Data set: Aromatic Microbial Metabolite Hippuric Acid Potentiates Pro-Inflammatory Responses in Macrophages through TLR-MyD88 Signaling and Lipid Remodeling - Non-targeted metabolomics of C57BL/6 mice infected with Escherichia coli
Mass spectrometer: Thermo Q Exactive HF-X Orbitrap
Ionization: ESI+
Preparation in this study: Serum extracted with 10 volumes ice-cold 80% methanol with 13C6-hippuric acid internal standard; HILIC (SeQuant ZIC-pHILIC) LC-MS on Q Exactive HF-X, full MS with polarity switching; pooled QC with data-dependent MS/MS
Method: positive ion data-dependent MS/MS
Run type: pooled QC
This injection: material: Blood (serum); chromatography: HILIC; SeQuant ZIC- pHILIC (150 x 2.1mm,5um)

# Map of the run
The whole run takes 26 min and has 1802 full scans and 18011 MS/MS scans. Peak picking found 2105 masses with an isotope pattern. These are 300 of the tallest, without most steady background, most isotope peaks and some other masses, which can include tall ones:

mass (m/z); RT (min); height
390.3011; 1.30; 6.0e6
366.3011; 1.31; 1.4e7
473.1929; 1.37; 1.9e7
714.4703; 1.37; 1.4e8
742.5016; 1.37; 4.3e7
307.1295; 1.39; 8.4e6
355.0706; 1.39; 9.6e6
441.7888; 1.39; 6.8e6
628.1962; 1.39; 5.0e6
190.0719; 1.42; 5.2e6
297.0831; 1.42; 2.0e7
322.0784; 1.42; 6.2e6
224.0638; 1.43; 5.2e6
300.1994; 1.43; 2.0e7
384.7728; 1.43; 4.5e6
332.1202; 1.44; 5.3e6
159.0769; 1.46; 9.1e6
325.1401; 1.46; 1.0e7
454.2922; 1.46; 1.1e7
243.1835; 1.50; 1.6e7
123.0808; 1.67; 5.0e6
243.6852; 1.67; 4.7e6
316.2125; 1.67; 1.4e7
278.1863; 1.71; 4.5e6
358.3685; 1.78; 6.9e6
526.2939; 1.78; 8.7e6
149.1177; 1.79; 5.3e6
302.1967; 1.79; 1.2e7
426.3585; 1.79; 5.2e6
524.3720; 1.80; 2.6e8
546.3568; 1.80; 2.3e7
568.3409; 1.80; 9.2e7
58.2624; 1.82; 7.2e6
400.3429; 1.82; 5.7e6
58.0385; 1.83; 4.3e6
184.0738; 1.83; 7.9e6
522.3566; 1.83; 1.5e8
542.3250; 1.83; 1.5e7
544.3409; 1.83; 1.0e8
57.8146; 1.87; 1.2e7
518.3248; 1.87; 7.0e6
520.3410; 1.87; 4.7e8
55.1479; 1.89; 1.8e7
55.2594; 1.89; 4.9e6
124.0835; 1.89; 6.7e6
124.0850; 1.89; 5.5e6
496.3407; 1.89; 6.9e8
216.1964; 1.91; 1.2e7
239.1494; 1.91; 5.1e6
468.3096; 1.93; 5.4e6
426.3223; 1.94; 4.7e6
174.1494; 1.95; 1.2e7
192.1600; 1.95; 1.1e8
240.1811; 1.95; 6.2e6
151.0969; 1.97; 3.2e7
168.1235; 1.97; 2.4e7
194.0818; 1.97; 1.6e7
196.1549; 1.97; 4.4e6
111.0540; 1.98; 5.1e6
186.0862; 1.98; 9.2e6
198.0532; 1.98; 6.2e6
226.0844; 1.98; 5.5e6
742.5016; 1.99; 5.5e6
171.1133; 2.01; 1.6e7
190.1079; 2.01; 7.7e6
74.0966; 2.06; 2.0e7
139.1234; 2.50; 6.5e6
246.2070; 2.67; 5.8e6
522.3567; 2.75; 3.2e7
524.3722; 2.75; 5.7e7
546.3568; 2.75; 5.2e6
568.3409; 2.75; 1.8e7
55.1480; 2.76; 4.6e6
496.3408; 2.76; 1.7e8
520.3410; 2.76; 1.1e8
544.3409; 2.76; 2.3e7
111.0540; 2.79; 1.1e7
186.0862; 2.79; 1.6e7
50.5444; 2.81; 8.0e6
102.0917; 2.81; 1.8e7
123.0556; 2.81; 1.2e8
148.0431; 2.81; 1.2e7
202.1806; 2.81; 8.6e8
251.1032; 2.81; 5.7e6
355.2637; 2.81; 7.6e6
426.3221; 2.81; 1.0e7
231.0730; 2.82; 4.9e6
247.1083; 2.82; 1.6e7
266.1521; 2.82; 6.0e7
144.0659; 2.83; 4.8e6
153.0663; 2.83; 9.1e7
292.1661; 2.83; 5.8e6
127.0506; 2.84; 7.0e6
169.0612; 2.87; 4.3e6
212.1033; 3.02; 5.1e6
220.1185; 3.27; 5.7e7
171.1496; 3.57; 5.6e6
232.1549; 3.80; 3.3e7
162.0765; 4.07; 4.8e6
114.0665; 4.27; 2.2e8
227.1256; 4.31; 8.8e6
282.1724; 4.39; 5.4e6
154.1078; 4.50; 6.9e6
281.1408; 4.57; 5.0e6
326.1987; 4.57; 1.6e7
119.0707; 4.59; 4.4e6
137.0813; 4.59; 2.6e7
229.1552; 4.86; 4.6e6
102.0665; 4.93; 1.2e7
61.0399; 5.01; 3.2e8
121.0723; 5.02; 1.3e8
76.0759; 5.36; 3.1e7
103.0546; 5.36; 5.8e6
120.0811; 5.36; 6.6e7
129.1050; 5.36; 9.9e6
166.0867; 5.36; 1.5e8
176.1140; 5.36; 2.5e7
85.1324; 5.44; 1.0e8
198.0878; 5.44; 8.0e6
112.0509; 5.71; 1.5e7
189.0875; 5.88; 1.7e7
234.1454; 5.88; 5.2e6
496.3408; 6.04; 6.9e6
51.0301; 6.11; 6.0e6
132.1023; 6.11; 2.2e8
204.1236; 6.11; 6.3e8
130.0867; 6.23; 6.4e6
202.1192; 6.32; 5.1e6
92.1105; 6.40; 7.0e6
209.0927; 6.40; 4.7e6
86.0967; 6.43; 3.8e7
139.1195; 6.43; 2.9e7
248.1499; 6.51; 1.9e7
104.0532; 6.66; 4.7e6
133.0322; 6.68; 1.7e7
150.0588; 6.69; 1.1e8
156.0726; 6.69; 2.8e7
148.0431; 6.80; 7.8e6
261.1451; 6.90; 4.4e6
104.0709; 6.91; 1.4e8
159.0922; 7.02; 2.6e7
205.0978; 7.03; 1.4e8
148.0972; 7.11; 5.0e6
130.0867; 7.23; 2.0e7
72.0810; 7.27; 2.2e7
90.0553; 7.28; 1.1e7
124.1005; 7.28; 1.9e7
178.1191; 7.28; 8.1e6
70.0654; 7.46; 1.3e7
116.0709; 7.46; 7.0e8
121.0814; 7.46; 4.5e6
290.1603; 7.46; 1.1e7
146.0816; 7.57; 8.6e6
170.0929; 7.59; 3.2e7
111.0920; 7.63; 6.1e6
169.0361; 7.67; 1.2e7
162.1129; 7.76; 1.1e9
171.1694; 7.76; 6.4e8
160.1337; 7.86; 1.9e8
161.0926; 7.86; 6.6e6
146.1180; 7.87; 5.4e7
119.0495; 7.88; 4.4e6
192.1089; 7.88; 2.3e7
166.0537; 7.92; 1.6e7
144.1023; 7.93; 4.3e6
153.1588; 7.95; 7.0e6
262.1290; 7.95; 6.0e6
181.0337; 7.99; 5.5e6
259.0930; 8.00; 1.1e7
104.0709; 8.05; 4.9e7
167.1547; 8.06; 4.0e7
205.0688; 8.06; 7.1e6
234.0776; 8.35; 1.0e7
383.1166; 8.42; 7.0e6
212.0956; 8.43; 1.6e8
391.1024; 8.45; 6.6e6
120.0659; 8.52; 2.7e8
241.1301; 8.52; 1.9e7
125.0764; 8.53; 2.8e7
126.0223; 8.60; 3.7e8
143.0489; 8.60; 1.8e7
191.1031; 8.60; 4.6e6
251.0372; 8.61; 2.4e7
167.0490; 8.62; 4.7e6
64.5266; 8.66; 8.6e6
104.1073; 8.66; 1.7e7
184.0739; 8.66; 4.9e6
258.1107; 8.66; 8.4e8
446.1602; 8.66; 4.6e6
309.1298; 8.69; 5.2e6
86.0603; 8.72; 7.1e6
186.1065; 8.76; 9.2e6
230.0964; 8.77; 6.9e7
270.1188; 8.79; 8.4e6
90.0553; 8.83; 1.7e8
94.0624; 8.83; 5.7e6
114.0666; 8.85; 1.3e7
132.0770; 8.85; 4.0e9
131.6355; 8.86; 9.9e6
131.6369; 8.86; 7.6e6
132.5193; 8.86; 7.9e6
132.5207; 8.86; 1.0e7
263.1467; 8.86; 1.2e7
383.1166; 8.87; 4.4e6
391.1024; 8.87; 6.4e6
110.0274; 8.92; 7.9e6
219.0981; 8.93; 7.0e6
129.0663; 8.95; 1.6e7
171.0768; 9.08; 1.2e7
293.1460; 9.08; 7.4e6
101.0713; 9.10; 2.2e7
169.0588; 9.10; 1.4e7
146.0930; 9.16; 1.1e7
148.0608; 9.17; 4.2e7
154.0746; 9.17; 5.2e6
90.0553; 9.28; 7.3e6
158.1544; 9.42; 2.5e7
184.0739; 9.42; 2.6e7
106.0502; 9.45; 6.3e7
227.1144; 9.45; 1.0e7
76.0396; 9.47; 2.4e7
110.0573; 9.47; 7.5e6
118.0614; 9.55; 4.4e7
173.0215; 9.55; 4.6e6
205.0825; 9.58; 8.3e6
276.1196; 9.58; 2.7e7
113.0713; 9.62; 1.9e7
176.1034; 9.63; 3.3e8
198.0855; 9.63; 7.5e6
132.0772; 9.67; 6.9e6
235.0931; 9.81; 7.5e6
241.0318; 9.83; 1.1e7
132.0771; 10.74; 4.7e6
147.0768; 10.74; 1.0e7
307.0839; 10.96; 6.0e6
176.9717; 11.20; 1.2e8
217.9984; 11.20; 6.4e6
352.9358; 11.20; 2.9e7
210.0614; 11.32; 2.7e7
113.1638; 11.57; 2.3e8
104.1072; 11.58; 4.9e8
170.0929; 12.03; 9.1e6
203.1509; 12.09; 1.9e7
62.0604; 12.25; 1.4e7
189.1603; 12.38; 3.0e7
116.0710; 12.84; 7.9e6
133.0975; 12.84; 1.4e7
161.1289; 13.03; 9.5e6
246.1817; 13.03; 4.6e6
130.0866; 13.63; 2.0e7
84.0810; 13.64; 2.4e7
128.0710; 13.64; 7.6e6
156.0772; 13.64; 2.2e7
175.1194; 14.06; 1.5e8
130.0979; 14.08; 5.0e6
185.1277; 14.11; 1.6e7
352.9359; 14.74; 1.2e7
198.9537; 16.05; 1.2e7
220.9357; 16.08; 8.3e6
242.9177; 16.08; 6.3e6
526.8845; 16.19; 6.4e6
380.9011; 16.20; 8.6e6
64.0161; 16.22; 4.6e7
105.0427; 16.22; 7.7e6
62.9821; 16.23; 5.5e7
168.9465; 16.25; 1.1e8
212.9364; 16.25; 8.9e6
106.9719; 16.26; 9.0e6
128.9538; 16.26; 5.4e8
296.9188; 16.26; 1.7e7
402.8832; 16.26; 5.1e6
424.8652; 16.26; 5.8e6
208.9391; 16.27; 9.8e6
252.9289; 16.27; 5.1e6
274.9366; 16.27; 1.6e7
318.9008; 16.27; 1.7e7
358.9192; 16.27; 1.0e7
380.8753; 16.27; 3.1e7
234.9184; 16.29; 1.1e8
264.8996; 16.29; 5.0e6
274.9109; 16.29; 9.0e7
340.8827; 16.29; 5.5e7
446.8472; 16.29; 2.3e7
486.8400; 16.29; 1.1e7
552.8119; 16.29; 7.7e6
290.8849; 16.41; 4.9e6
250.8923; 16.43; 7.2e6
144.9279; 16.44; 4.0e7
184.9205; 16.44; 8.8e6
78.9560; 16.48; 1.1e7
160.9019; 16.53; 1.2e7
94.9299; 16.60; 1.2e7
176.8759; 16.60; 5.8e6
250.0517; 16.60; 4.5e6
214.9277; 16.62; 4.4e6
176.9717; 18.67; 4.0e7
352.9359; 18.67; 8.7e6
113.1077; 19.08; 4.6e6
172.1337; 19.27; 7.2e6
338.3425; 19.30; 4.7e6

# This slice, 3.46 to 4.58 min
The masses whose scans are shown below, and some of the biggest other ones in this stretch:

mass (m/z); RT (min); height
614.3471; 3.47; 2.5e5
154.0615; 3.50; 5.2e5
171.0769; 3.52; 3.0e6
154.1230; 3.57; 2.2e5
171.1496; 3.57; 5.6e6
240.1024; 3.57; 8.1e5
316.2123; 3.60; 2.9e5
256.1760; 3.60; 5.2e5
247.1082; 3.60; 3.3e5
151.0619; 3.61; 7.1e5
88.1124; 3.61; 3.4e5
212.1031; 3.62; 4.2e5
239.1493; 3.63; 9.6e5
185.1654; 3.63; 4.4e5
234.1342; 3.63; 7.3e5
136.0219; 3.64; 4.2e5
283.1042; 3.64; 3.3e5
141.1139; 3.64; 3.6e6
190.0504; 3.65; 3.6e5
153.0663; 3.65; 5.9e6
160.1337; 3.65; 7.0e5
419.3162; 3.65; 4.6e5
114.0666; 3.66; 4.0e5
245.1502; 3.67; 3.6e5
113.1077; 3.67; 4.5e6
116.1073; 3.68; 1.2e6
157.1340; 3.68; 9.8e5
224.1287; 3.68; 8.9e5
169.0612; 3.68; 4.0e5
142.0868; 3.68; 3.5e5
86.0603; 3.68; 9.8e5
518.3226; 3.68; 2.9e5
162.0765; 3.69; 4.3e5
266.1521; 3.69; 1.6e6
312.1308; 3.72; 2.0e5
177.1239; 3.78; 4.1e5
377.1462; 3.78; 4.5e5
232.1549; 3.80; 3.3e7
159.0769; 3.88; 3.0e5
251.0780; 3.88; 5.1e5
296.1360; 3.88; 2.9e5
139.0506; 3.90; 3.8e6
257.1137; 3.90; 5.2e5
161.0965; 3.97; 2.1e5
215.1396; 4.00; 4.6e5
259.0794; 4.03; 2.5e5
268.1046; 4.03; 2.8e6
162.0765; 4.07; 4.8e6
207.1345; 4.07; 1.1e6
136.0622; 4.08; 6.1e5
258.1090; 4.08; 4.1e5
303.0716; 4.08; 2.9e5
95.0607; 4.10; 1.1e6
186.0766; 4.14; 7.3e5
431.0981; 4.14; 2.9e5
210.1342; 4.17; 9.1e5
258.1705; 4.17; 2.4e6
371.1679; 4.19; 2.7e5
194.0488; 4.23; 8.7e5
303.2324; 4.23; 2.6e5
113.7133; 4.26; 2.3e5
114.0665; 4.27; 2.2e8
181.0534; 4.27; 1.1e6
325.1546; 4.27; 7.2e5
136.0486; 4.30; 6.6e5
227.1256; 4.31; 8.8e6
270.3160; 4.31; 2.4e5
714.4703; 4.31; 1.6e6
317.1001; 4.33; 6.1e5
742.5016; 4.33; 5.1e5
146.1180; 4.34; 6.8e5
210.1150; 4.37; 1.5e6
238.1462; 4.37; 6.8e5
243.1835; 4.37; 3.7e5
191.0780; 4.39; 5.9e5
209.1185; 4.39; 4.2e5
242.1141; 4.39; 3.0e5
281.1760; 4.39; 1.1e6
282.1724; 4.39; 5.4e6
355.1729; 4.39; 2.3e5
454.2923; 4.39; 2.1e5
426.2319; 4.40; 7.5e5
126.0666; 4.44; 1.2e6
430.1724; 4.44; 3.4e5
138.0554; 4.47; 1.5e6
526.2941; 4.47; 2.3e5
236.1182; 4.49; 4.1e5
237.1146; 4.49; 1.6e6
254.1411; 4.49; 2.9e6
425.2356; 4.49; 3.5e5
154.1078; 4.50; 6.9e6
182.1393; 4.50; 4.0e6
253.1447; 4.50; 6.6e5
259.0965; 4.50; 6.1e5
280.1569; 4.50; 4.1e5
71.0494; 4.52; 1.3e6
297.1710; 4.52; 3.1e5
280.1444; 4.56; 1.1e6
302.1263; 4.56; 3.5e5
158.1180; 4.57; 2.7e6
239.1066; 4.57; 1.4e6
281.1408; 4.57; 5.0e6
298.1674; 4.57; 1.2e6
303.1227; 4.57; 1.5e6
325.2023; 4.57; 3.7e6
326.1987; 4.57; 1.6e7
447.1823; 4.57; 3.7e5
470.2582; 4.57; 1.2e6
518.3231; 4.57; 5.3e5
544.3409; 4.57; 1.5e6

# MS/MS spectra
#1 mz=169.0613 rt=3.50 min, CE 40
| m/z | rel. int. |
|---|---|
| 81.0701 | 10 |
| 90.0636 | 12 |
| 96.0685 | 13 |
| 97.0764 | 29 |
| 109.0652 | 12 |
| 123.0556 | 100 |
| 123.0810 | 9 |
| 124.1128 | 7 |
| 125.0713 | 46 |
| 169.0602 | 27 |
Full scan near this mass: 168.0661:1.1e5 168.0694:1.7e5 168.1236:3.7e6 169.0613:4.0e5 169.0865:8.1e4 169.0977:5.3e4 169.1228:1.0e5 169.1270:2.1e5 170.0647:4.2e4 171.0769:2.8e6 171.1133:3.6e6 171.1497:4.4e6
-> Likely formula C7H8N2O3 ([M+H]+, ion C7H9N2O3+). Estimated probability 0.95.
Assigned peaks:
  169.0602 precursor
  125.0713 C6H9N2O+
  123.0556 C6H7N2O+
  97.0764 C5H9N2+
  81.0701 C6H9+

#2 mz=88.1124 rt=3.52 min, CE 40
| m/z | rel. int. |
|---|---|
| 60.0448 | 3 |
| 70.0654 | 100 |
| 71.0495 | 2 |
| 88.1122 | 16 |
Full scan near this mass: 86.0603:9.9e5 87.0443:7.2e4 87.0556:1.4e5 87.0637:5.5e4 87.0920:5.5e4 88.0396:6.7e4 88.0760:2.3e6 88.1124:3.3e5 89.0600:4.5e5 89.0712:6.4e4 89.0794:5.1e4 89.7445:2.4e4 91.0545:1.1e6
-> Best ion formula, uncertain: C5H14N+. The spectrum may be mixed.

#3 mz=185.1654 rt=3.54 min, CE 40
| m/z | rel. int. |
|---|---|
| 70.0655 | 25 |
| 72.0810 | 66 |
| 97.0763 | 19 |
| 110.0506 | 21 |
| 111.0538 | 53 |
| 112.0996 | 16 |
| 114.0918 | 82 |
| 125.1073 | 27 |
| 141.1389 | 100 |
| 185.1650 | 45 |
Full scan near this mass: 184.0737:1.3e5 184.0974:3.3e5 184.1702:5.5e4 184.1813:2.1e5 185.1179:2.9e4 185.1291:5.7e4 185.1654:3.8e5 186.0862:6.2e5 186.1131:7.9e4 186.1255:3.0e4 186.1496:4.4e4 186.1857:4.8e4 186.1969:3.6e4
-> Best ion formula, uncertain: C10H21N2O+. Estimated probability 0.81.
Assigned peaks:
  185.1650 precursor
  141.1389 C8H17N2+
  125.1073 C7H13N2+
  114.0918 C6H12NO+
  97.0763 C5H9N2+
  72.0810 C4H10N+
  70.0655 C4H8N+

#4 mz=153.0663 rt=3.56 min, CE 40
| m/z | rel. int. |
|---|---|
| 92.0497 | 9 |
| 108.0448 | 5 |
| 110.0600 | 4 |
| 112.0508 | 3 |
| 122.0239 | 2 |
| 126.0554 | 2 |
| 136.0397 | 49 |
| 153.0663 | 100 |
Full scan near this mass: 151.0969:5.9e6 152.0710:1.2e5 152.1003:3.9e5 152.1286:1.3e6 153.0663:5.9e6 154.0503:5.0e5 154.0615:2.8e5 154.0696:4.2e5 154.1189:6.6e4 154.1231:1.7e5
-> Best structure, with high confidence: N1-Methyl-2-pyridone-5-carboxamide, Cn1cc(C(N)=O)ccc1=O (C7H8N2O2, [M+H]+). Estimated probability 0.94.
Assigned peaks:
  153.0663 precursor
  136.0397 C7H6NO2+
  110.0600 C6H8NO+
  108.0448 C6H6NO+
  92.0497 C6H6N+
Chance of each structure for C7H8N2O2 [M+H]+:
  N1-Methyl-2-pyridone-5-carboxamide, Cn1cc(C(N)=O)ccc1=O 0.94
  none of these 0.06

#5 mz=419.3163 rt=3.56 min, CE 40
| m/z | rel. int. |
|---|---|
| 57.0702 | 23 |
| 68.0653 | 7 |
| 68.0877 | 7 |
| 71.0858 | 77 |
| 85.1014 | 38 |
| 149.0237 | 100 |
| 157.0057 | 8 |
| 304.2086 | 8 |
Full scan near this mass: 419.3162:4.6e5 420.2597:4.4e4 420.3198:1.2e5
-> Likely formula C26H42O4 ([M+H]+, ion C26H43O4+). Estimated probability 0.97. Class: Benzene and substituted derivatives.
Assigned peaks:
  149.0237 C8H5O3+
  85.1014 C6H13+
  71.0858 C5H11+
  57.0702 C4H9+

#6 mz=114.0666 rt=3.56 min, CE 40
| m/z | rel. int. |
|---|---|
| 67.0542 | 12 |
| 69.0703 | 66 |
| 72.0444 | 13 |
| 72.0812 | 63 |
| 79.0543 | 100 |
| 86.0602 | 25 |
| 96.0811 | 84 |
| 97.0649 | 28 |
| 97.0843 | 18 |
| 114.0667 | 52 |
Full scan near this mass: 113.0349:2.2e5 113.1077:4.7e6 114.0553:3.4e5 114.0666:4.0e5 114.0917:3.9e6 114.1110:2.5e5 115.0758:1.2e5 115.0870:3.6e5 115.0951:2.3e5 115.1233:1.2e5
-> The ion is C4H8N3O+. The spectrum may be mixed.

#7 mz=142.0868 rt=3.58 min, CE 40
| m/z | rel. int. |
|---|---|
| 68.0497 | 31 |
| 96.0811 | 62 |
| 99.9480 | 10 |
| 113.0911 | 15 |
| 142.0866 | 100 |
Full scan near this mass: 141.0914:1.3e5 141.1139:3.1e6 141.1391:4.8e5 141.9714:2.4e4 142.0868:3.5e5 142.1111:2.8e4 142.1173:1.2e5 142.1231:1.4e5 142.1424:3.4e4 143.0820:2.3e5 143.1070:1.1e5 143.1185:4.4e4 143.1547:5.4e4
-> Likely formula C7H11NO2 ([M+H]+, ion C7H12NO2+). Estimated probability 0.74. Class: Carboxylic acids and derivatives.
Assigned peaks:
  142.0866 precursor
  96.0811 C6H10N+
  68.0497 C4H6N+

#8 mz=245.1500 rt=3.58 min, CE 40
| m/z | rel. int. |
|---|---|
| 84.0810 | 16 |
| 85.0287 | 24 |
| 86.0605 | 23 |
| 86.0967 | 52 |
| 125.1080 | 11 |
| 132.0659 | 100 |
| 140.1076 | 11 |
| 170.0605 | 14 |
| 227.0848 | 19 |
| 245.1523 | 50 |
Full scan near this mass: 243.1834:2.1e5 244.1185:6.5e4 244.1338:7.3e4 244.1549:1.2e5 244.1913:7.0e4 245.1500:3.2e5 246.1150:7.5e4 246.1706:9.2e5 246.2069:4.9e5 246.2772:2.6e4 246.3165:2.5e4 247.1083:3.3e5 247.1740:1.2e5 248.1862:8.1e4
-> Likely formula C11H20N2O4 ([M+H]+, ion C11H21N2O4+). Estimated probability 0.94. Class: Carboxylic acids and derivatives.
Assigned peaks:
  245.1523 precursor
  140.1076 C8H14NO+
  132.0659 C5H10NO3+
  125.1080 C7H13N2+
  86.0967 C5H12N+
  86.0605 C4H8NO+
  85.0287 C4H5O2+
  84.0810 C5H10N+
Chance of each structure for C11H20N2O4 [M+H]+:
  CC(C)CC(N)C(=O)N1CC(O)CC1C(=O)O 0.13
  isoleucyl-hydroxyproline, CCC(C)C(N)C(=O)N1CC(O)CC1C(=O)O 0.07
  none of these 0.80

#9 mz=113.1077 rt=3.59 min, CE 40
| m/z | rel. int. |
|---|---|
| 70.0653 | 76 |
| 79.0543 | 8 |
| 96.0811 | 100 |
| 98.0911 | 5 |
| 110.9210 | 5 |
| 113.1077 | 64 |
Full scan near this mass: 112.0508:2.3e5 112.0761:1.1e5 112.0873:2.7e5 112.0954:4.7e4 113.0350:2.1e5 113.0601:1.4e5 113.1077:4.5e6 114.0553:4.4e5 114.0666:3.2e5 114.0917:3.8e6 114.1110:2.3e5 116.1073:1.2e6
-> The ion is C6H13N2+. Estimated probability 1.00.
Assigned peaks:
  113.1077 precursor
  96.0811 C6H10N+
  70.0653 C4H8N+

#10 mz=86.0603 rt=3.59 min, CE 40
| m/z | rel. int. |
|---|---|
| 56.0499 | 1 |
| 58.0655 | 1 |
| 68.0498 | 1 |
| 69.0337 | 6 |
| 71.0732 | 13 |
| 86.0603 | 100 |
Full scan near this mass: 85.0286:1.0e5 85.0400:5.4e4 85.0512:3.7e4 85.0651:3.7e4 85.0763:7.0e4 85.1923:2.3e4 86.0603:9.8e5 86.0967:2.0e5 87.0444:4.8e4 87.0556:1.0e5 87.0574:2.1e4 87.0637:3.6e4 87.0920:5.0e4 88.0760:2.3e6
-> Best ion formula, uncertain: C4H8NO+.

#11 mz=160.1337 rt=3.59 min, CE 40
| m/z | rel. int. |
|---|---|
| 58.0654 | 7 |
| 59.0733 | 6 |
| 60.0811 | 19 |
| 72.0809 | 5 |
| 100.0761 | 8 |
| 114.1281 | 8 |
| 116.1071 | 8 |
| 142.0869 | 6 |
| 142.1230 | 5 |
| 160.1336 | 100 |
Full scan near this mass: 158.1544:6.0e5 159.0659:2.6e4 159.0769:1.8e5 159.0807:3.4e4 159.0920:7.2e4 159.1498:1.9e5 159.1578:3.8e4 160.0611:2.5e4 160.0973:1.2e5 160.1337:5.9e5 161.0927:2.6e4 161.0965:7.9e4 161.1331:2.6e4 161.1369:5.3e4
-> The ion is C8H18NO2+. Estimated probability 1.00.
Assigned peaks:
  160.1336 precursor
  142.1230 C8H16NO+
  116.1071 C6H14NO+
  114.1281 C7H16N+
  100.0761 C5H10NO+
  72.0809 C4H10N+
  60.0811 C3H10N+
  58.0654 C3H8N+

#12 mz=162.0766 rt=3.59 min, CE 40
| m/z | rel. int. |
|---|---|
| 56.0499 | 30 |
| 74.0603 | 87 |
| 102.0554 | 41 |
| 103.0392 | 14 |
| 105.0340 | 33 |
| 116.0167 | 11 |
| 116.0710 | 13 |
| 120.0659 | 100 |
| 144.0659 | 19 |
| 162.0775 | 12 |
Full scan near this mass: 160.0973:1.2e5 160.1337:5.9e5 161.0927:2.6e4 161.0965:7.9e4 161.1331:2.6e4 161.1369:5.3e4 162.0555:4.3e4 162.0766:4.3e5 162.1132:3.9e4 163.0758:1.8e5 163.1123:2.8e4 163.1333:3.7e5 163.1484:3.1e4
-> Likely formula C6H11NO4 ([M+H]+, ion C6H12NO4+). Estimated probability 0.97.
Assigned peaks:
  162.0775 precursor
  144.0659 C6H10NO3+
  120.0659 C4H10NO3+
  116.0710 C5H10NO2+
  103.0392 C4H7O3+
  102.0554 C4H8NO2+
  74.0603 C3H8NO+
  56.0499 C3H6N+
Chance of each structure for C6H11NO4 [M+H]+:
  N-acetyl-threonine, CC(=O)NC(C(=O)O)C(C)O 0.34
  none of these 0.66

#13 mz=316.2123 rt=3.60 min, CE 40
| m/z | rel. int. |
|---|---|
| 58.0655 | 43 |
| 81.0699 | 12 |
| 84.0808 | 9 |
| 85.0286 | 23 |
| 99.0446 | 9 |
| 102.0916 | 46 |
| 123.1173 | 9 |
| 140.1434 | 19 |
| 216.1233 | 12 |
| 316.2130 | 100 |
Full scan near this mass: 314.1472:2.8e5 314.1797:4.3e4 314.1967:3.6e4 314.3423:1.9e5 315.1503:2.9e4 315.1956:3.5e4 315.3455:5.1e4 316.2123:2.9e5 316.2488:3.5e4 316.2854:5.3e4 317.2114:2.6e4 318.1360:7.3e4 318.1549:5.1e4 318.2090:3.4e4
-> [M+H]+ of CAR 9:1;O, C16H29NO5 (rule-based lipid annotation).
Assigned peaks:
  316.2130 precursor
  216.1233 C10H18NO4+
  140.1434 C9H18N+
  123.1173 C9H15+
  102.0916 C5H12NO+
  99.0446 C5H7O2+
  85.0286 C4H5O2+
  84.0808 C5H10N+
  81.0699 C6H9+
  58.0655 C3H8N+

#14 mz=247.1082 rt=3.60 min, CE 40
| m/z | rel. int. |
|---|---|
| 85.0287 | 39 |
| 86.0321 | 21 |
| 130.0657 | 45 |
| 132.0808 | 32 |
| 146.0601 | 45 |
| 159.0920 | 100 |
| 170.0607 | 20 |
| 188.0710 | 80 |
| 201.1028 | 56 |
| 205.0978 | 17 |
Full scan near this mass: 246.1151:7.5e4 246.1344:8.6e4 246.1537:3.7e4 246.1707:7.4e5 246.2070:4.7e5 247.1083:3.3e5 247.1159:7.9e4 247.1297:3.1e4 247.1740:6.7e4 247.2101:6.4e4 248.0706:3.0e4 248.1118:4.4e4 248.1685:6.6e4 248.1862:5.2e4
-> N-Acetyltryptophan, C13H14N2O3, [M+H]+, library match (level 2). SMILES c1ccc2c(CC(NC(C)=O)C(=O)O)c[nH]c2c1.
Assigned peaks:
  205.0978 C11H13N2O2+
  201.1028 C12H13N2O+
  188.0710 C11H10NO2+
  170.0607 C11H8NO+
  159.0920 C10H11N2+ tryptophan immonium
  146.0601 C9H8NO+
  132.0808 C9H10N+
  130.0657 C9H8N+ indolylmethyl (quinolinium)

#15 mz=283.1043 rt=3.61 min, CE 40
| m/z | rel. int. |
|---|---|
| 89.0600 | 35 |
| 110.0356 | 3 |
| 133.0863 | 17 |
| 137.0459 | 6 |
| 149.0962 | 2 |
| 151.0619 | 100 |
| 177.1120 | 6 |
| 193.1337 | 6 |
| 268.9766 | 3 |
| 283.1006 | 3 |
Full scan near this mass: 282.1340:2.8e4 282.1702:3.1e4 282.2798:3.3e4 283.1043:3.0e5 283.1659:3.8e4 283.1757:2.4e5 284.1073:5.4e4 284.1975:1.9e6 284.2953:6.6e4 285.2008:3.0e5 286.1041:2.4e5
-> Likely formula C11H14N4O5 ([M+H]+, ion C11H15N4O5+). Estimated probability 0.72.
Assigned peaks:
  151.0619 C6H7N4O+
  137.0459 C5H5N4O+
  89.0600 C4H9O2+
Chance of each structure for C11H14N4O5 [M+H]+:
  6-O-methylinosine, COc1ncnc2c1ncn2C1OC(CO)C(O)C1O 0.07
  1-Methylinosine, Cn1cnc2c(ncn2C2OC(CO)C(O)C2O)c1=O 0.06
  none of these 0.87

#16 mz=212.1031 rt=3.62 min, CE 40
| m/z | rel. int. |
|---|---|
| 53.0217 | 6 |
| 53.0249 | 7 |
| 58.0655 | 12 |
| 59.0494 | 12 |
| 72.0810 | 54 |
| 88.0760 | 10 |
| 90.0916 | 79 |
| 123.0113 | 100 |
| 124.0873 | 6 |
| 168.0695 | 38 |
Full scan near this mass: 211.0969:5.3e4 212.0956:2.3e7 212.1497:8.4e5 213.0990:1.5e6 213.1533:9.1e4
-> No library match. No formula scored well. Fragments with one fitting formula: 124.0873 C6H10N3+, 90.0916 C4H12NO+, 88.0760 C4H10NO+, 72.0810 C4H10N+, 59.0494 C3H7O+, 58.0655 C3H8N+. The spectrum may be mixed.

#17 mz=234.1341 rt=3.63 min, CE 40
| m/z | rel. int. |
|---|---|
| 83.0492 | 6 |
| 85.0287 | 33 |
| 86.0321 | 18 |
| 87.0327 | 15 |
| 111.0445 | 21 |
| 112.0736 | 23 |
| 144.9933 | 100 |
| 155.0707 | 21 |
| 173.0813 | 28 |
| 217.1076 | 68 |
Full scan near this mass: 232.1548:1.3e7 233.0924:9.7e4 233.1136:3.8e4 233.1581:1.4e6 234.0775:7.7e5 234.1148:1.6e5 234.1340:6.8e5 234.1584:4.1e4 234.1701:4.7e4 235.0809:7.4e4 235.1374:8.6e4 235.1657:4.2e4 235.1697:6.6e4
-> The ion is C10H20NO5+. Estimated probability 1.00. The spectrum may be mixed.
Assigned peaks:
  217.1076 C10H17O5+
  173.0813 C8H13O4+
  155.0707 C8H11O3+
  111.0445 C6H7O2+
  85.0287 C4H5O2+
  83.0492 C5H7O+

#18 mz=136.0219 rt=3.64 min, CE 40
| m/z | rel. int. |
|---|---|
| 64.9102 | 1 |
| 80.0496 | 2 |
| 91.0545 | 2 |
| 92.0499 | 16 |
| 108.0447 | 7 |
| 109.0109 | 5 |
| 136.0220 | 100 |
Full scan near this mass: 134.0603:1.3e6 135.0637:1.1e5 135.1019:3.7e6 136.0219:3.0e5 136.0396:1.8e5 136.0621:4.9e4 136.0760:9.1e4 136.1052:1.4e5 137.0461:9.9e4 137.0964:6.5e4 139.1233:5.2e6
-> Best ion formula, uncertain: C7H6NS+. Estimated probability 0.83. The spectrum may be mixed.
Assigned peaks:
  136.0220 precursor
  109.0109 C6H5S+
  92.0499 C6H6N+
Chance of each structure:
  2,1-benzothiazole, c1ccc2nscc2c1 as [M+H]+ 0.10
  [1,2]thiazolo[2,3-a]pyridin-8-ium, c1cc[n+]2sccc2c1 as [M]+ 0.06
  Phenyl isothiocyanate, S=C=Nc1ccccc1 as [M+H]+ 0.03
  none of these 0.81

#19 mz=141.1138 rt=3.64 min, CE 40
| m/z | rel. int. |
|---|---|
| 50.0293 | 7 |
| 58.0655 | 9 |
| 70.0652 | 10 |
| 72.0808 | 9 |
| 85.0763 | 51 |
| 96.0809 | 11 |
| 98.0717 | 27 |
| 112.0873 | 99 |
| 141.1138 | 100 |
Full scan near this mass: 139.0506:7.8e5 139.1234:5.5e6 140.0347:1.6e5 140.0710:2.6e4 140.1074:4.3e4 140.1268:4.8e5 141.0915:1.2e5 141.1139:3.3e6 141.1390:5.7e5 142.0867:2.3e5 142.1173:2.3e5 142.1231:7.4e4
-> Likely formula C6H12N4 ([M+H]+, ion C6H13N4+). Estimated probability 0.98.
Assigned peaks:
  141.1138 precursor
  112.0873 C5H10N3+
  98.0717 C4H8N3+
  85.0763 C4H9N2+
  72.0808 C4H10N+
  70.0652 C4H8N+
  58.0655 C3H8N+

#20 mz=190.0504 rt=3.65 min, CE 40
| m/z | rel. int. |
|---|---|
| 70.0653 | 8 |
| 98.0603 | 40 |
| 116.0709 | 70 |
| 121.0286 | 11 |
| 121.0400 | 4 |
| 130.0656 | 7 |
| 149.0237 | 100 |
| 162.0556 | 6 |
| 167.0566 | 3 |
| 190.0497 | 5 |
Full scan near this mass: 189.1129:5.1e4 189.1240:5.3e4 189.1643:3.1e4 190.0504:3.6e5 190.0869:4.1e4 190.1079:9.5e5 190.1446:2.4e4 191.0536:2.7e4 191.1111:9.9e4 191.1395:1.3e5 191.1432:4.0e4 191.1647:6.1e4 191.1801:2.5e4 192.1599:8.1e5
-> Best ion formula, uncertain: C10H8NO3+. Estimated probability 0.86. The spectrum may be mixed.
Assigned peaks:
  190.0497 precursor
  162.0556 C9H8NO2+
  149.0237 C8H5O3+
  121.0286 C7H5O2+

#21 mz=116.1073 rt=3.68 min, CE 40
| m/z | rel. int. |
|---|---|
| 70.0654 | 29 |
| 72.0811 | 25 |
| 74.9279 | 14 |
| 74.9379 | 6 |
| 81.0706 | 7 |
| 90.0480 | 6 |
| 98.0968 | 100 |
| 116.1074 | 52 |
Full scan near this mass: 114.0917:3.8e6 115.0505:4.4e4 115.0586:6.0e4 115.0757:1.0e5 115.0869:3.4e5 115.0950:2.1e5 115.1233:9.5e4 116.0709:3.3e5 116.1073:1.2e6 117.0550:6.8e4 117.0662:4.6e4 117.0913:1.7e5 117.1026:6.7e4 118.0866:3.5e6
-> The ion is C6H14NO+. Estimated probability 1.00.
Assigned peaks:
  116.1074 precursor
  98.0968 C6H12N+
  81.0706 C6H9+
  72.0811 C4H10N+
  70.0654 C4H8N+

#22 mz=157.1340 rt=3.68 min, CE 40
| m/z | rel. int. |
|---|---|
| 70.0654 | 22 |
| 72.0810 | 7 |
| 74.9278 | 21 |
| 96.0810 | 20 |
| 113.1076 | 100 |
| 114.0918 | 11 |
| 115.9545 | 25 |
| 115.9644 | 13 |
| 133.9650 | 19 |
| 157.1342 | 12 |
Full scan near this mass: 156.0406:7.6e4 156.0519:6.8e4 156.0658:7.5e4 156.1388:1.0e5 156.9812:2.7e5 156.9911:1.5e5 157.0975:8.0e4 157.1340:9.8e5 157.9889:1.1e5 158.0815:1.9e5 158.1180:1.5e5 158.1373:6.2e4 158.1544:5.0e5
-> The ion is C8H17N2O+. Estimated probability 0.95.
Assigned peaks:
  157.1342 precursor
  114.0918 C6H12NO+
  113.1076 C6H13N2+
  96.0810 C6H10N+
  72.0810 C4H10N+
  70.0654 C4H8N+

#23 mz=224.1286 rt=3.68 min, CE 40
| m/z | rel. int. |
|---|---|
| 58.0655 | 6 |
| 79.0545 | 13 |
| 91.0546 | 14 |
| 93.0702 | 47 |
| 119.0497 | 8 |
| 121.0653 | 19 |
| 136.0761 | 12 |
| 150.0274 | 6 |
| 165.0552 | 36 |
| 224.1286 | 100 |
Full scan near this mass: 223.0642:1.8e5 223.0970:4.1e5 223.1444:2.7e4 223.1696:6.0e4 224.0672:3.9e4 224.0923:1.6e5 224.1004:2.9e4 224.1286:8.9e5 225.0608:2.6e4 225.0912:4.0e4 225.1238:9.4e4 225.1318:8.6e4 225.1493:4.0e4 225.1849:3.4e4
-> The ion is C12H18NO3+. Estimated probability 1.00.
Assigned peaks:
  224.1286 precursor
  165.0552 C9H9O3+
  136.0761 C8H10NO+
  121.0653 C8H9O+
  119.0497 C8H7O+
  93.0702 C7H9+
  91.0546 C7H7+
  79.0545 C6H7+
  58.0655 C3H8N+
Chance of each structure for C12H18NO3 [M]+:
  tyrosine betaine, C[N+](C)(C)C(Cc1ccc(O)cc1)C(=O)O 0.10
  C[N+](C)(C)CC(OC(=O)O)c1ccccc1 (in silico) 0.05
  none of these 0.85

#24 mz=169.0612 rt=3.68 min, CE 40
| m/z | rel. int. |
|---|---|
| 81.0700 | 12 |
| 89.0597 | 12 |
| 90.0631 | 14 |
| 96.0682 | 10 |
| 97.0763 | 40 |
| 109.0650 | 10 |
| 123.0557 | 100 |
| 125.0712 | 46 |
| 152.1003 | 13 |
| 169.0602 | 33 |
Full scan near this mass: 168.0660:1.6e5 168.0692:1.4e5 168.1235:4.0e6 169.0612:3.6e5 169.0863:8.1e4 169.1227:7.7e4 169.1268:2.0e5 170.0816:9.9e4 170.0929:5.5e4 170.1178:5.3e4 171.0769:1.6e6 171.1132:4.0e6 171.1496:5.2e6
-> Likely formula C7H8N2O3 ([M+H]+, ion C7H9N2O3+). Estimated probability 0.95.
Assigned peaks:
  169.0602 precursor
  125.0712 C6H9N2O+
  123.0557 C6H7N2O+
  97.0763 C5H9N2+
  81.0700 C6H9+

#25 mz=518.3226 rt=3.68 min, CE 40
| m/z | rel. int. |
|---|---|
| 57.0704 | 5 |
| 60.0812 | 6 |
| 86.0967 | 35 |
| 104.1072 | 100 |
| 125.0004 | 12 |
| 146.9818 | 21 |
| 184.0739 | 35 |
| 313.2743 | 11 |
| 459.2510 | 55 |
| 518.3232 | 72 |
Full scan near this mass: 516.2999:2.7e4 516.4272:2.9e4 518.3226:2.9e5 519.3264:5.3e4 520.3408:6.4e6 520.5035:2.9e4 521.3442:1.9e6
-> Level 3: C24H50NO7P | [M+Na]+ | LPC 16:0 or isomer.
Assigned peaks:
  518.3232 precursor
  459.2510 C21H41NaO7P+
  313.2743 C19H37O3+
  146.9818 C2H5NaO4P+
  104.1072 C5H14NO+
  86.0967 C5H12N+

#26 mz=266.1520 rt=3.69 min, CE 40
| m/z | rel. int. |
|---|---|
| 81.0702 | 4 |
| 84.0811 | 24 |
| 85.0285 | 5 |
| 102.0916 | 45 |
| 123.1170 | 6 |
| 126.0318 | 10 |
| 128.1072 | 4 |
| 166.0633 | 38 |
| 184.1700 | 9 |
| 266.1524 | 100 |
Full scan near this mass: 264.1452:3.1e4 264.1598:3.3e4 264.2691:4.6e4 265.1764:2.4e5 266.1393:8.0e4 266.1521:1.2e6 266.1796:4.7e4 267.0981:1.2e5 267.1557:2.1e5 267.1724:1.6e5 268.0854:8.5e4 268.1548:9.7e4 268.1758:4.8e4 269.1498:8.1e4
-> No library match. Ranked ion formulas (unconfirmed): C11H25NO4P+, score 0.10. Fragments with one fitting formula: 128.1072 C7H14NO+, 123.1170 C9H15+, 102.0916 C5H12NO+, 84.0811 C5H10N+, 81.0702 C6H9+. Commonly read as 84.0811 (lysine or pipecolate immonium), though other structures fit.

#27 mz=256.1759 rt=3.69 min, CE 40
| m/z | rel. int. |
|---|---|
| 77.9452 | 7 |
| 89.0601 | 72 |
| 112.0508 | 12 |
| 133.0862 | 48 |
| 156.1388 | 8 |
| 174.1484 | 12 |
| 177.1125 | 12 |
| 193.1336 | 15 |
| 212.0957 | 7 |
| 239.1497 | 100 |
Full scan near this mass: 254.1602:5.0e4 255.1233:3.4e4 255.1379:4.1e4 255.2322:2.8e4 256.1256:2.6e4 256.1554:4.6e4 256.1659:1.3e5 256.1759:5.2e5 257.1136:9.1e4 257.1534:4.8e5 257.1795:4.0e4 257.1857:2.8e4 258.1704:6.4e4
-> Likely pentaethylene glycol, OCCOCCOCCOCCOCCO or a close isomer (C10H22O6, [M+NH4]+). Estimated probability 0.73.
Assigned peaks:
  239.1497 C10H23O6+
  177.1125 C8H17O4+
  174.1484 C9H20NO2+
  156.1388 C9H18NO+
  133.0862 C6H13O3+
  89.0601 C4H9O2+
Chance of each structure for C10H22O6 [M+NH4]+:
  pentaethylene glycol, OCCOCCOCCOCCOCCO 0.44
  none of these 0.56

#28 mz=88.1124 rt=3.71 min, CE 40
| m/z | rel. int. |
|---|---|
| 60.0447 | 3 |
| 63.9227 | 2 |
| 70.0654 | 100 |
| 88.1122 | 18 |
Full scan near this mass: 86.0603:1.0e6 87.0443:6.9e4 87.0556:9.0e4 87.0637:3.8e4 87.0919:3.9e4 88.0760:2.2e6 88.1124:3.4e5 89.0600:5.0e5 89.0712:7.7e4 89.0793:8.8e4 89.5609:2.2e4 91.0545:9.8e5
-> The ion is C5H14N+. The spectrum may be mixed.

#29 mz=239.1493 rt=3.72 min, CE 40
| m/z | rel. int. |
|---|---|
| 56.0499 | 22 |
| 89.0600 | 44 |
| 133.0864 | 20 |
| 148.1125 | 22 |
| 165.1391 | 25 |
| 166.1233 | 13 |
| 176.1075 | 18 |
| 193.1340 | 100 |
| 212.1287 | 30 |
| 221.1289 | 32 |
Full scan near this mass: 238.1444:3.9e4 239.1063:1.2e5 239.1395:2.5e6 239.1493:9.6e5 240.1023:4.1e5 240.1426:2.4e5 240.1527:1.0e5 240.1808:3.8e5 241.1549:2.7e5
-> Best ion formula, uncertain: C10H23O6+. A better scan would help confirm this. Much of the strong signal is not assigned to this ion. The spectrum may be mixed.

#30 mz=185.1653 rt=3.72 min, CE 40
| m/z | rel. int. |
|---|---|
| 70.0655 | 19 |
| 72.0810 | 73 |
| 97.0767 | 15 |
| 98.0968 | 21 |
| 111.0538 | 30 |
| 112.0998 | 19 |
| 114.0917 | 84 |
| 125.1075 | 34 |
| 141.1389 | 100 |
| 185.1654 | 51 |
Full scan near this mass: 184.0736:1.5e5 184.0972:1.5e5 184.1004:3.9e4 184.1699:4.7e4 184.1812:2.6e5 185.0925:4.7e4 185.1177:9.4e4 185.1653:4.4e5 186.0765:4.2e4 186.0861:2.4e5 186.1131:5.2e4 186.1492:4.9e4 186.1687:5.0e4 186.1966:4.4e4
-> The ion is C10H21N2O+. Estimated probability 0.95.
Assigned peaks:
  185.1654 precursor
  141.1389 C8H17N2+
  125.1075 C7H13N2+
  114.0917 C6H12NO+
  98.0968 C6H12N+
  97.0767 C5H9N2+
  72.0810 C4H10N+
  70.0655 C4H8N+

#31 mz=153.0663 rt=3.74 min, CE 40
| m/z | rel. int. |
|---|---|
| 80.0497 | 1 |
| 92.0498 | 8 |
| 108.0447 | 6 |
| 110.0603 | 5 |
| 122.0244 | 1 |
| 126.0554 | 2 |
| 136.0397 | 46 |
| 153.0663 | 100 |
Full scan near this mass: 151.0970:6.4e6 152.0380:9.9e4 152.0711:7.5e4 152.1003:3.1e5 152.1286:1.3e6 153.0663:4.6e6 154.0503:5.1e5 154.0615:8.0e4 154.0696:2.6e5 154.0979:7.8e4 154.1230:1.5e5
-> Likely N1-Methyl-2-pyridone-5-carboxamide, Cn1cc(C(N)=O)ccc1=O (C7H8N2O2, [M+H]+). Estimated probability 0.86.
Assigned peaks:
  153.0663 precursor
  136.0397 C7H6NO2+
  110.0603 C6H8NO+
  108.0447 C6H6NO+
  92.0498 C6H6N+
Chance of each structure for C7H8N2O2 [M+H]+:
  N1-Methyl-2-pyridone-5-carboxamide, Cn1cc(C(N)=O)ccc1=O 0.86
  none of these 0.14

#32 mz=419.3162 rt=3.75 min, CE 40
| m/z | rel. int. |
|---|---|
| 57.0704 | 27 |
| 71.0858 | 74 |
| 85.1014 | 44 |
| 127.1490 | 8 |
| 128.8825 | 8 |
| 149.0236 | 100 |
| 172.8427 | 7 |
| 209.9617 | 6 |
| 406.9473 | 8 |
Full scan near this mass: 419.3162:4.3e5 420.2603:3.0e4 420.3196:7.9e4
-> Likely formula C26H42O4 ([M+H]+, ion C26H43O4+). Estimated probability 0.97.
Assigned peaks:
  149.0236 C8H5O3+
  127.1490 C9H19+
  85.1014 C6H13+
  71.0858 C5H11+
  57.0704 C4H9+

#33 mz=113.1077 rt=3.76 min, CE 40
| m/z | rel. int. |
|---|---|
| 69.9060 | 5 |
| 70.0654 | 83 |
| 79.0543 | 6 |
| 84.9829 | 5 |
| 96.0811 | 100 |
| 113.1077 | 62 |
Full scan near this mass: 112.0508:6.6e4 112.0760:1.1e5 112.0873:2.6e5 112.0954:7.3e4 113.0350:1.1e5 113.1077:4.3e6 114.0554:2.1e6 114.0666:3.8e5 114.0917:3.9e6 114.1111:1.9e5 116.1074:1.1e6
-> The ion is C6H13N2+. Estimated probability 1.00.
Assigned peaks:
  113.1077 precursor
  96.0811 C6H10N+
  70.0654 C4H8N+

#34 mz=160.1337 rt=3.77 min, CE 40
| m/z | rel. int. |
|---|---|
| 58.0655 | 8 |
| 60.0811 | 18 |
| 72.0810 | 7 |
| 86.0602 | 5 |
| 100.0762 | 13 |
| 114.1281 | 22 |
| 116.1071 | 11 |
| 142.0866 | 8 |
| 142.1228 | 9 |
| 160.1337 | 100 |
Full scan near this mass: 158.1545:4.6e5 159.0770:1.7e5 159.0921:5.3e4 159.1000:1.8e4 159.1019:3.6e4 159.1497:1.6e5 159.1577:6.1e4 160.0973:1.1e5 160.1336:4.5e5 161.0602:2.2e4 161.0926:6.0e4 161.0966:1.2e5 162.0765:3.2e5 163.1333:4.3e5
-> The ion is C8H18NO2+. Estimated probability 1.00.
Assigned peaks:
  160.1337 precursor
  142.1228 C8H16NO+
  116.1071 C6H14NO+
  114.1281 C7H16N+
  100.0762 C5H10NO+
  86.0602 C4H8NO+
  72.0810 C4H10N+
  60.0811 C3H10N+
  58.0655 C3H8N+

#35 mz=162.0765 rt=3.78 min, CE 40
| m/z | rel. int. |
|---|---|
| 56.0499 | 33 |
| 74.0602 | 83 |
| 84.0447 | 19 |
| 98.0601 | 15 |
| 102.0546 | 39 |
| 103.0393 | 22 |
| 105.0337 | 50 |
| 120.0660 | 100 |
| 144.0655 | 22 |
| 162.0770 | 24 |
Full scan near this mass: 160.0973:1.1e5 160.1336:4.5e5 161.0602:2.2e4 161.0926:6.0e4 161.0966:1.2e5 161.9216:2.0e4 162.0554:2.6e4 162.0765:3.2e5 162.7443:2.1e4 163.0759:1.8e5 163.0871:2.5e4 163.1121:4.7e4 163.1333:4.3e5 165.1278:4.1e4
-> Likely formula C6H11NO4 ([M+H]+, ion C6H12NO4+). Estimated probability 0.96. Class: Carboxylic acids and derivatives.
Assigned peaks:
  162.0770 precursor
  144.0655 C6H10NO3+
  120.0660 C4H10NO3+
  103.0393 C4H7O3+
  102.0546 C4H8NO2+
  98.0601 C5H8NO+
  84.0447 C4H6NO+
  74.0602 C3H8NO+
  56.0499 C3H6N+
Chance of each structure for C6H11NO4 [M+H]+:
  N-acetyl-threonine, CC(=O)NC(C(=O)O)C(C)O 0.34
  none of these 0.66

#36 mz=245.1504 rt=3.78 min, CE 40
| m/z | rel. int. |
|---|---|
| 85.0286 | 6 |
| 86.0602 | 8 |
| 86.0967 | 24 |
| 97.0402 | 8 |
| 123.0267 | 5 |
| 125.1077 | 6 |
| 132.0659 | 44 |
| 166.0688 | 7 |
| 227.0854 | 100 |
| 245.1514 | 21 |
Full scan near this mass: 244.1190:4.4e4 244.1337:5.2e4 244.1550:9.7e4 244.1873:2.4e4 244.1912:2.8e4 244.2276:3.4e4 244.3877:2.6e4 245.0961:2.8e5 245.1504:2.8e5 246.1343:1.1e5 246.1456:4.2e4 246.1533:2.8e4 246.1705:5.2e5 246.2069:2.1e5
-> Likely formula C11H20N2O4 ([M+H]+, ion C11H21N2O4+). The spectrum may be mixed.

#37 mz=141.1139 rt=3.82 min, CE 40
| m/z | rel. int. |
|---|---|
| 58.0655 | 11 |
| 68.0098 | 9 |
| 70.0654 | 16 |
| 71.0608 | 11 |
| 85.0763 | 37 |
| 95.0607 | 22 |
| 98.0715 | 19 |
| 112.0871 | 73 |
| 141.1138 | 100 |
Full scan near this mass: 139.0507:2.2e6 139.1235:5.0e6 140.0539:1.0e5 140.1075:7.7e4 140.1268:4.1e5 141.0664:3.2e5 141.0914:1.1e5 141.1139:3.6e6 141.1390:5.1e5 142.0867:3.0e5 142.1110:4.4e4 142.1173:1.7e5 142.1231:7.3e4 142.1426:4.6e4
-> Tentative: Methenamine (C6H12N4, [M+H]+), C1N2CN3CN1CN(C2)C3, or a close isomer.
Assigned peaks:
  141.1138 precursor
  112.0871 C5H10N3+
  98.0715 C4H8N3+
  85.0763 C4H9N2+
  71.0608 C3H7N2+
  58.0655 C3H8N+

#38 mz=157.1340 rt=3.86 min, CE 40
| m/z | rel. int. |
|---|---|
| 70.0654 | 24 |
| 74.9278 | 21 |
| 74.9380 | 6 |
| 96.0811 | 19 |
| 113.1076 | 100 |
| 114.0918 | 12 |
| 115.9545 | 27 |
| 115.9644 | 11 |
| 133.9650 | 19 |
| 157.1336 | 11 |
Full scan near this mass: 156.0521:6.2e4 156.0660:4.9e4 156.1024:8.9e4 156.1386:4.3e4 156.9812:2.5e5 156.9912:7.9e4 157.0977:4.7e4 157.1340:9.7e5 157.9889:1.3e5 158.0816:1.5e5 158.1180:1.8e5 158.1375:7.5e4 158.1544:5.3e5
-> The ion is C8H17N2O+. Estimated probability 0.95.
Assigned peaks:
  157.1336 precursor
  114.0918 C6H12NO+
  113.1076 C6H13N2+
  96.0811 C6H10N+
  70.0654 C4H8N+

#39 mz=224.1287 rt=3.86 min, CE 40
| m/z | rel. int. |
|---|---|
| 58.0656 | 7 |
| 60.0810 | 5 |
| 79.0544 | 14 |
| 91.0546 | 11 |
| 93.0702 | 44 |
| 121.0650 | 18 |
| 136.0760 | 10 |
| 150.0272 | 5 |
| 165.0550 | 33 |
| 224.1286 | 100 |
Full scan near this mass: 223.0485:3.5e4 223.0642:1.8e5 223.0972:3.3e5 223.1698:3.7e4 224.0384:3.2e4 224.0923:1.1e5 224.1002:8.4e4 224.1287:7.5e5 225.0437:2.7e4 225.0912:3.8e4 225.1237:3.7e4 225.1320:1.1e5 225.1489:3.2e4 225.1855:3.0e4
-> The ion is C12H18NO3+. Estimated probability 1.00.
Assigned peaks:
  224.1286 precursor
  165.0550 C9H9O3+
  136.0760 C8H10NO+
  121.0650 C8H9O+
  93.0702 C7H9+
  91.0546 C7H7+
  79.0544 C6H7+
  60.0810 C3H10N+
  58.0656 C3H8N+
Chance of each structure for C12H18NO3 [M]+:
  tyrosine betaine, C[N+](C)(C)C(Cc1ccc(O)cc1)C(=O)O 0.10
  C[N+](C)(C)CC(OC(=O)O)c1ccccc1 (in silico) 0.05
  none of these 0.85

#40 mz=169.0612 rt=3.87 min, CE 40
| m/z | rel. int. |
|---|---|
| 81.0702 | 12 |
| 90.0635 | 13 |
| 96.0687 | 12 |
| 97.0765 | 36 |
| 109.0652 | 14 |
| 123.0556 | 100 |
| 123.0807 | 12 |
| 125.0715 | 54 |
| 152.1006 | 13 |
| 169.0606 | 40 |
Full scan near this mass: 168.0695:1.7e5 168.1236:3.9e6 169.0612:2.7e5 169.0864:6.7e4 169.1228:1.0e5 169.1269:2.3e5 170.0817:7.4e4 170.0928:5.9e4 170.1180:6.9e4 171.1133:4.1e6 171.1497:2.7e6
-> Likely formula C7H8N2O3 ([M+H]+, ion C7H9N2O3+). Estimated probability 0.94.
Assigned peaks:
  169.0606 precursor
  125.0715 C6H9N2O+
  123.0556 C6H7N2O+
  97.0765 C5H9N2+
  81.0702 C6H9+

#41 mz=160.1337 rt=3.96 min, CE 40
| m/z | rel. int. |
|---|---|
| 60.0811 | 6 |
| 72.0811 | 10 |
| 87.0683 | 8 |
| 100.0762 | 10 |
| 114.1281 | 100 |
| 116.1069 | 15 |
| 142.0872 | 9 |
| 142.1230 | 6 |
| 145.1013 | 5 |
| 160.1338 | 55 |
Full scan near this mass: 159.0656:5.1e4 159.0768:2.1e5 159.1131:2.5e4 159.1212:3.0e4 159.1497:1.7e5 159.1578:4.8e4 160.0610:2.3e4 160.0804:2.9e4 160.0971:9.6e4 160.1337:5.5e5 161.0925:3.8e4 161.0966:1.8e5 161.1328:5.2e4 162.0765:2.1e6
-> The ion is C8H18NO2+. Estimated probability 1.00.
Assigned peaks:
  160.1338 precursor
  142.1230 C8H16NO+
  116.1069 C6H14NO+
  114.1281 C7H16N+
  100.0762 C5H10NO+
  72.0811 C4H10N+
  60.0811 C3H10N+

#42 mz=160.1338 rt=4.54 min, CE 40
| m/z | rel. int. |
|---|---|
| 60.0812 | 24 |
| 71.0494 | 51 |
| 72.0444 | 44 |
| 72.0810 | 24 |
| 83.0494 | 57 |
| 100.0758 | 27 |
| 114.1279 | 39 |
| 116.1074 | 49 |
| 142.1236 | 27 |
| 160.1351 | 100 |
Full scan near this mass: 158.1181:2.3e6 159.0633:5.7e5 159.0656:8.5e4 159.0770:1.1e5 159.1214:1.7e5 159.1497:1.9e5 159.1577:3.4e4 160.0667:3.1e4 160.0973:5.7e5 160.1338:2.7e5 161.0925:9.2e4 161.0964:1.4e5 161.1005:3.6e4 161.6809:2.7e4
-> The ion is C8H18NO2+. Estimated probability 0.99.
Assigned peaks:
  160.1351 precursor
  142.1236 C8H16NO+
  116.1074 C6H14NO+
  114.1279 C7H16N+
  100.0758 C5H10NO+
  83.0494 C5H7O+
  72.0810 C4H10N+
  72.0444 C3H6NO+
  71.0494 C4H7O+
  60.0812 C3H10N+

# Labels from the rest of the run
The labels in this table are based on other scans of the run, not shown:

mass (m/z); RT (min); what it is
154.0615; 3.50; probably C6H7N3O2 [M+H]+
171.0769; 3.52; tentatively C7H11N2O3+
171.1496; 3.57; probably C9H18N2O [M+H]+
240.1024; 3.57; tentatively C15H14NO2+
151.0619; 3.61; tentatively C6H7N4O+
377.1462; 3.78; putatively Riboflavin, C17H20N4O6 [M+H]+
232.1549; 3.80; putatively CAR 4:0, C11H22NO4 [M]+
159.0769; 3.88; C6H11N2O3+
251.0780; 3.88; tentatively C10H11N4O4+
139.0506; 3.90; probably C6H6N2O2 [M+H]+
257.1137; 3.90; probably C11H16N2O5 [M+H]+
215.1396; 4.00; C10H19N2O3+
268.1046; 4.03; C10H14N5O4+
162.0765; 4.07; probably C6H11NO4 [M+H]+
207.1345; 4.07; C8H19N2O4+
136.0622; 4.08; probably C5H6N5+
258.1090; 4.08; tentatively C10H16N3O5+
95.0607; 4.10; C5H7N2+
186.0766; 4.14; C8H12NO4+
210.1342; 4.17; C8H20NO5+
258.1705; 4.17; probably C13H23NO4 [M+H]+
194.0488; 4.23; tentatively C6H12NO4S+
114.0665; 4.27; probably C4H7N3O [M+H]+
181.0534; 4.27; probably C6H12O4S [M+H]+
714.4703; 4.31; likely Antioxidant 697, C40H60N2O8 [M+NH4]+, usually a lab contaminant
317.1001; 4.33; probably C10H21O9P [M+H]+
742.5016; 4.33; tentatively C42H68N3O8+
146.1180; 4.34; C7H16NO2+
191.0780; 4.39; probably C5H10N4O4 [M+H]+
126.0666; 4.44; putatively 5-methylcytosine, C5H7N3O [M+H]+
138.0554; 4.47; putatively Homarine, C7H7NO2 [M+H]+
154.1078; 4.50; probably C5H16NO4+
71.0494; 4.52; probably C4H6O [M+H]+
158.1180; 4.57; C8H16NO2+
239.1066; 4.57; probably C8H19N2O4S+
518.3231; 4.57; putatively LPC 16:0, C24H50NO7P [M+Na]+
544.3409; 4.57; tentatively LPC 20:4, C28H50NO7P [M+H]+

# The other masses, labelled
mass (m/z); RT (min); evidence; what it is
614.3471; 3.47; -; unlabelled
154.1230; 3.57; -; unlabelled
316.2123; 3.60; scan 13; CAR 9:1;O, C16H29NO5 [M+H]+
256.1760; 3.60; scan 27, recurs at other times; likely pentaethylene glycol or an isomer, C10H22O6 [M+NH4]+, usually a lab contaminant (perhaps background, or a peak's tail)
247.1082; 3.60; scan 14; putatively N-Acetyltryptophan, C13H14N2O3 [M+H]+
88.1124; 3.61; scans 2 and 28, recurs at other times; tentatively C5H14N+ (the spectrum may be mixed) (perhaps background, or a peak's tail)
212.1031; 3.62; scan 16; unlabelled
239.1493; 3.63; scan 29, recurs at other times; tentatively C10H23O6+ (the spectrum may be mixed) (perhaps background, or a peak's tail)
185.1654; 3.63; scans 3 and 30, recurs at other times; tentatively C10H21N2O+ (perhaps background, or a peak's tail)
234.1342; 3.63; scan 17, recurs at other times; C10H20NO5+ (the spectrum may be mixed) (perhaps background, or a peak's tail)
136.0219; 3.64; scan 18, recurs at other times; tentatively C7H6NS+ (the spectrum may be mixed) (perhaps background, or a peak's tail)
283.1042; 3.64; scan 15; probably C11H14N4O5 [M+H]+
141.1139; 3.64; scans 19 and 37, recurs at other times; tentatively Methenamine or an isomer, C6H12N4 [M+H]+, usually a lab contaminant (perhaps background, or a peak's tail)
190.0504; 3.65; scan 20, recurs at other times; tentatively C10H8NO3+ (the spectrum may be mixed) (perhaps background, or a peak's tail)
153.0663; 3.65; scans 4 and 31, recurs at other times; N1-Methyl-2-pyridone-5-carboxamide, C7H8N2O2 [M+H]+ (perhaps background, or a peak's tail)
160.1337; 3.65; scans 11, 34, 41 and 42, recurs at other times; C8H18NO2+ (perhaps background, or a peak's tail)
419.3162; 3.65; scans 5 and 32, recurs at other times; probably C26H42O4 [M+H]+ (perhaps background, or a peak's tail)
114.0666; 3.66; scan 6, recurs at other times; probably C4H8N3O+ (the spectrum may be mixed) (perhaps background, or a peak's tail)
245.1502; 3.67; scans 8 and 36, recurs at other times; probably C11H20N2O4 [M+H]+ (perhaps background, or a peak's tail)
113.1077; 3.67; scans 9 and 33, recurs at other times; C6H13N2+ (perhaps background, or a peak's tail)
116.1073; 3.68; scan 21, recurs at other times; C6H14NO+ (perhaps background, or a peak's tail)
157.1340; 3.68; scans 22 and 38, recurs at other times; C8H17N2O+ (perhaps background, or a peak's tail)
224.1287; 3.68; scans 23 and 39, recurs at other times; C12H18NO3+ (perhaps background, or a peak's tail)
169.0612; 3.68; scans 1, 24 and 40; probably C7H8N2O3 [M+H]+
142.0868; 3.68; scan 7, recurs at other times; probably C7H11NO2 [M+H]+ (perhaps background, or a peak's tail)
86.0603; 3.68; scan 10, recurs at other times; tentatively C4H8NO+ (perhaps background, or a peak's tail)
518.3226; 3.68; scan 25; tentatively LPC 16:0 or an isomer, C24H50NO7P [M+Na]+
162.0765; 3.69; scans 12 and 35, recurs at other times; probably C6H11NO4 [M+H]+ (perhaps background, or a peak's tail)
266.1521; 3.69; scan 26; unlabelled
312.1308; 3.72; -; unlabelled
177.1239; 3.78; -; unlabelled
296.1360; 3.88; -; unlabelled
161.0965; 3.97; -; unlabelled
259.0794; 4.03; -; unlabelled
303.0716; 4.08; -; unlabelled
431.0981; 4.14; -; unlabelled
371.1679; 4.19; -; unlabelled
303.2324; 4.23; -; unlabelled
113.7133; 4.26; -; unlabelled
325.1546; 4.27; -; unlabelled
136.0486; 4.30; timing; probably [M+Na]+ of the molecule that gives 114.0665 (C4H7N3O)
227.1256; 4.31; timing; probably [2M+H]+ of the molecule that gives 114.0665 (C4H7N3O)
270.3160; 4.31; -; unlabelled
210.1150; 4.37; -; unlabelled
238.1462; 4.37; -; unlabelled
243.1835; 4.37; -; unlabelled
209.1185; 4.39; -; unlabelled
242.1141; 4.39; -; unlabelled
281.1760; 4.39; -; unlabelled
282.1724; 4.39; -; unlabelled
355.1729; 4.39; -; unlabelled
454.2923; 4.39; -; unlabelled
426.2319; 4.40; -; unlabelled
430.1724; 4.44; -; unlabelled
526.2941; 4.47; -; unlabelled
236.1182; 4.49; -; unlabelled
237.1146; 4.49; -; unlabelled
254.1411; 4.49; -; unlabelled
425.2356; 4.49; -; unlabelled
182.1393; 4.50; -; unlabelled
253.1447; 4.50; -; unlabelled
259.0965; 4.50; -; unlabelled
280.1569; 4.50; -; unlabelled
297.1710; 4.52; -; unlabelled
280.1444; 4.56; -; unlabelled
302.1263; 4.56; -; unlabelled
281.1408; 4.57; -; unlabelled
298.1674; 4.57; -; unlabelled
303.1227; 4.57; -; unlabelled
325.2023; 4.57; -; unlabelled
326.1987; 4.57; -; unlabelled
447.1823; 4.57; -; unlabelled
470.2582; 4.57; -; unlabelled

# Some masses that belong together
- At 4.27 min, 3 masses probably come from one molecule, C4H7N3O: 114.0665 [M+H]+, 136.0486 [M+Na]+ and 227.1256 [2M+H]+.